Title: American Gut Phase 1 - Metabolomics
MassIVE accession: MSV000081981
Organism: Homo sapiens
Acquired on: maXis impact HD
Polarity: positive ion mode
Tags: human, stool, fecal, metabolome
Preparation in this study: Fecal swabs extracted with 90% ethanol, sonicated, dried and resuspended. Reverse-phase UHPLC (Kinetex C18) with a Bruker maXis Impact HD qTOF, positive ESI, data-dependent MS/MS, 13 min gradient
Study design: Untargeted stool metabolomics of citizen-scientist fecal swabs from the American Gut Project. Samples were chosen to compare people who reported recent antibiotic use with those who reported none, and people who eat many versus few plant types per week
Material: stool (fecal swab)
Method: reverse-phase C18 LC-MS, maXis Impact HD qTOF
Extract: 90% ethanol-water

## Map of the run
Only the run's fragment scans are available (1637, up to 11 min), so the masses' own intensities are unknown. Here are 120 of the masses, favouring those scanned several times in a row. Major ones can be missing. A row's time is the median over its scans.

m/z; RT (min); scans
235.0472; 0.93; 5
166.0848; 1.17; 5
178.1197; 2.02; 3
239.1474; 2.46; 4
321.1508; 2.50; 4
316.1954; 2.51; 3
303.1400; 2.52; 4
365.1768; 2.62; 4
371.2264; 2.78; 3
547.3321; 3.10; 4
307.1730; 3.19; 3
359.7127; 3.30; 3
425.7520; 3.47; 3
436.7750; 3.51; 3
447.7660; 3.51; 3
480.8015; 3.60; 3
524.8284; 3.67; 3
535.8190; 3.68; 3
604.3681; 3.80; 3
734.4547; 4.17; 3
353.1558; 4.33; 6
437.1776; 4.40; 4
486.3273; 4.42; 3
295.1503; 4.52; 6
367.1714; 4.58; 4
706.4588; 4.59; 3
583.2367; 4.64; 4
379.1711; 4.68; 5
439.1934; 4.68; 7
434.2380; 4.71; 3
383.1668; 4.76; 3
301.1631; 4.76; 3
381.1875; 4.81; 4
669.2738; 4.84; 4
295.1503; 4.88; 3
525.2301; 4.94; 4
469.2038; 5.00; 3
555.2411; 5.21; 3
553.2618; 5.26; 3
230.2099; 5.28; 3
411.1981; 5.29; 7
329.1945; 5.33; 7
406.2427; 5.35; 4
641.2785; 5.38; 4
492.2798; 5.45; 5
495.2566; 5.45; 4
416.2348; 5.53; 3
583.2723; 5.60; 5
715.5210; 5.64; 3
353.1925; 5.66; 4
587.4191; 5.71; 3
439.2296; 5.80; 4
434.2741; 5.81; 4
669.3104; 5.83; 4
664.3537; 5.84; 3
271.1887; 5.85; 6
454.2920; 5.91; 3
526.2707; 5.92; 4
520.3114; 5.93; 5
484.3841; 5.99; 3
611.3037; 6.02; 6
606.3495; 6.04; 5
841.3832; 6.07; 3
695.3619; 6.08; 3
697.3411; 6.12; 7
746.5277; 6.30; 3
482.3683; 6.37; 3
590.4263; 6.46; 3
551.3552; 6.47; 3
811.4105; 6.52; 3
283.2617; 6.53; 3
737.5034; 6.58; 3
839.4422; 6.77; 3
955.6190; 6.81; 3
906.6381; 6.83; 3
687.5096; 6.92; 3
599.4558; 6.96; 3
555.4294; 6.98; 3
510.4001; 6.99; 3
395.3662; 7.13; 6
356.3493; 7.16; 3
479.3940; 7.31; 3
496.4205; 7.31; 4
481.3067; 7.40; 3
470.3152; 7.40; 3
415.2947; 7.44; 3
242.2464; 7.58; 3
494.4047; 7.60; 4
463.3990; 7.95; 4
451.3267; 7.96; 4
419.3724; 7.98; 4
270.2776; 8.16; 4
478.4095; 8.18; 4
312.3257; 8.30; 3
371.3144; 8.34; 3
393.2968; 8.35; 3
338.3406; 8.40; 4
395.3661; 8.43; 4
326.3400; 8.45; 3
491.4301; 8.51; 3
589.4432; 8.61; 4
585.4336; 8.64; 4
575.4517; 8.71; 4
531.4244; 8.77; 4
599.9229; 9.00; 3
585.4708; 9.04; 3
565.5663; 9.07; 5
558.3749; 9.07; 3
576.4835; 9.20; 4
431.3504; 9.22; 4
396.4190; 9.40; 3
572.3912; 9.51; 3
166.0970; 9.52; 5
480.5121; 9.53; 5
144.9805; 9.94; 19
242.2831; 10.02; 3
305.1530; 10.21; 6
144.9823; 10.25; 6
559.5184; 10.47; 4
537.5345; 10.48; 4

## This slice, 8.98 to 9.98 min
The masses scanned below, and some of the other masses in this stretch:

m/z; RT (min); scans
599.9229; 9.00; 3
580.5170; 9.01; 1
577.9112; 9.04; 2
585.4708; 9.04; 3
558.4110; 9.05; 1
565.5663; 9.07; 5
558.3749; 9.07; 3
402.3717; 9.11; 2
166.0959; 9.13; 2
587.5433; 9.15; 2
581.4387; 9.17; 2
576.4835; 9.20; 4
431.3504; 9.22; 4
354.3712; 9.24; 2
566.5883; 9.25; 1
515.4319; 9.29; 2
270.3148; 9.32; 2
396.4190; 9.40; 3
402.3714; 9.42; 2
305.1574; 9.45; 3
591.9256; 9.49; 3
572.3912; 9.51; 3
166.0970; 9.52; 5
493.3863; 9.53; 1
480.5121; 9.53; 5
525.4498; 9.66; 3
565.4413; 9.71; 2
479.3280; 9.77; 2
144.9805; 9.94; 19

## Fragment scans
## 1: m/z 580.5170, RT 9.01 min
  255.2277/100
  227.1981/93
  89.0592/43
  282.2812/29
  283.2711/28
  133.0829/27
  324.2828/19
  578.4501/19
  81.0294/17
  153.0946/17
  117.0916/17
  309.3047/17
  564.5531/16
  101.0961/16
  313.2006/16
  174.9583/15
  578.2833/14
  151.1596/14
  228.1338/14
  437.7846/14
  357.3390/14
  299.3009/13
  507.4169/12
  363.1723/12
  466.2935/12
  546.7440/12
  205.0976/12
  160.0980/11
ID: Small ions: 117.0916 C6H13O2+, 101.0961 C6H13O+, 89.0592 C4H9O2+. Commonly read as 89.0592 (polyethylene glycol unit), though other structures fit. Formula: undetermined. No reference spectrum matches.

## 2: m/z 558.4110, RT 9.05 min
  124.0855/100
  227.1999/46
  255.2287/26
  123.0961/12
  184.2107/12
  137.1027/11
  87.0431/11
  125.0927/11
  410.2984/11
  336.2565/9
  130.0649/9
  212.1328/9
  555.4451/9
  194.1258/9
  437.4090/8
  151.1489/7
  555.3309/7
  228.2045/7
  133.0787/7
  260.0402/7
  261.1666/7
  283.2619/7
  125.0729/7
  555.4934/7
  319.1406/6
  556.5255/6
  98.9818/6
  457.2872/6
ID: Small ions: 130.0649 C9H8N+, 87.0431 C4H7O2+. Formula: undetermined. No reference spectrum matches.

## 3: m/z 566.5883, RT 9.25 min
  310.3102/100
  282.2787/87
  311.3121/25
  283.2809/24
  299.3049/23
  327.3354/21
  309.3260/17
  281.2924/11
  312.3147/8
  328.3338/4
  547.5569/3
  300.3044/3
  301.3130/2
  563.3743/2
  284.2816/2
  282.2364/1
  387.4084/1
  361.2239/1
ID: Tentative formulas, best first: C37H76NO2+ 0.21. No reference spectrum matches.

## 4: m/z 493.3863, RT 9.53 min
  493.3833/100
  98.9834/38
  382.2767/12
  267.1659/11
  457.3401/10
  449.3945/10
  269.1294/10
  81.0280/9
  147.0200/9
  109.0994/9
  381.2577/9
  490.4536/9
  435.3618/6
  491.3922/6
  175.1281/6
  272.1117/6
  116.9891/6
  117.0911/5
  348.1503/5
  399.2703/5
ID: Neutral losses: CO2 to 449.3945. Small ions: 117.0911 C6H13O2+. Formula: undetermined. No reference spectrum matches.

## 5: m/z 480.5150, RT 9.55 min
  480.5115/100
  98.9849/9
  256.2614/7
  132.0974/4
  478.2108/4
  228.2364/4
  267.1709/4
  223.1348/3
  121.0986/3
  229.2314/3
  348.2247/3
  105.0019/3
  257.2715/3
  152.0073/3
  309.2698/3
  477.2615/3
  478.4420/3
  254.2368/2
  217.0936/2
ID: Best ion formula, uncertain: C32H66NO+. A better scan would help confirm this.

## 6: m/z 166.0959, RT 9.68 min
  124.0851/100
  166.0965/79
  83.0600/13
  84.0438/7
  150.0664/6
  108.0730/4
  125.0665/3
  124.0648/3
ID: Neutral losses: C2H2O to 124.0851. Small ions: 84.0438 C4H6NO+, 83.0600 C4H7N2+. Formula: undetermined. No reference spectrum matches.

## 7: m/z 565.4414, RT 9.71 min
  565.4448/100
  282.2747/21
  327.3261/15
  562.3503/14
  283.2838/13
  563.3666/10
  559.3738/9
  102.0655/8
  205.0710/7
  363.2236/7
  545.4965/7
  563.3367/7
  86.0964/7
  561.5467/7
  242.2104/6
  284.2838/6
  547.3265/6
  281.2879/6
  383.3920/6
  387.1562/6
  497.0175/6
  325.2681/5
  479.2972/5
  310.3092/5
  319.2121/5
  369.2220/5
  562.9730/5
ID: Small ions: 102.0655 C3H8N3O+, 86.0964 C5H12N+. Commonly read as 86.0964 (leucine or isoleucine immonium), though other structures fit. Formula: undetermined. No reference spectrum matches.

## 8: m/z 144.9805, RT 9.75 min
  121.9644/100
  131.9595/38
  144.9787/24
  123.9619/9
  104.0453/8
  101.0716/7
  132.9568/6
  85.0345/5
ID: Likely inorganic or metal-containing ion. (p = 0.80)

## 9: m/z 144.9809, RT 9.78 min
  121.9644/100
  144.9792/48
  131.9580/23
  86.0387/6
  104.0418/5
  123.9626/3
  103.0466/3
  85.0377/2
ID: Best ion formula, uncertain: C2H7ClO3P+. A better scan would help confirm this. Some main peaks are unassigned, so the spectrum may be mixed.

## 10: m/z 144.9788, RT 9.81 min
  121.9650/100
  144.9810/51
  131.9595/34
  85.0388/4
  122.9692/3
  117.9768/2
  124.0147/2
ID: Likely inorganic or metal-containing ion. (p = 0.80)

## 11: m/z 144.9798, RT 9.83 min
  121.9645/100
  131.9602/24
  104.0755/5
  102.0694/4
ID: Likely inorganic or metal-containing ion. A better scan would help confirm this. (p = 0.73)

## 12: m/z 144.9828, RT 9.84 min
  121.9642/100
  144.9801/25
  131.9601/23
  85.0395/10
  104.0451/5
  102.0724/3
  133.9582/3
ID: Likely inorganic or metal-containing ion. (p = 0.80)

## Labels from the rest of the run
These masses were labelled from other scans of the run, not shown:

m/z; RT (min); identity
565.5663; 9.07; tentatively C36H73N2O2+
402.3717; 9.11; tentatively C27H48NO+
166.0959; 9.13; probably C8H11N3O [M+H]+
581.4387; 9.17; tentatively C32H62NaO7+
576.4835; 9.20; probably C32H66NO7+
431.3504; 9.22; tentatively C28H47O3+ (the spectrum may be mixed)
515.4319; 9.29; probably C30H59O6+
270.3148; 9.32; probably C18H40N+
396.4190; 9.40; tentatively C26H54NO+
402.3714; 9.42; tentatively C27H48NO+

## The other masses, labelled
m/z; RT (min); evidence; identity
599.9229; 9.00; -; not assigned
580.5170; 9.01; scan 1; not assigned
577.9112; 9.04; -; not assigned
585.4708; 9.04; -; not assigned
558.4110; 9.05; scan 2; not assigned
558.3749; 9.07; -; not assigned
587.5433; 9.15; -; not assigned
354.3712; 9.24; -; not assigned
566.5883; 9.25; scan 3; not assigned
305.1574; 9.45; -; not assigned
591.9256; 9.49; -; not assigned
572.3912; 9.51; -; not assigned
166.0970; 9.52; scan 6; not assigned
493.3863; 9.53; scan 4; not assigned
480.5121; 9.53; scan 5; tentatively C32H66NO+
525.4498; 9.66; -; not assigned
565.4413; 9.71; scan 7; not assigned
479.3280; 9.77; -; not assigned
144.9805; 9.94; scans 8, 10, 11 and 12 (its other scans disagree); probably an inorganic or metal-containing ion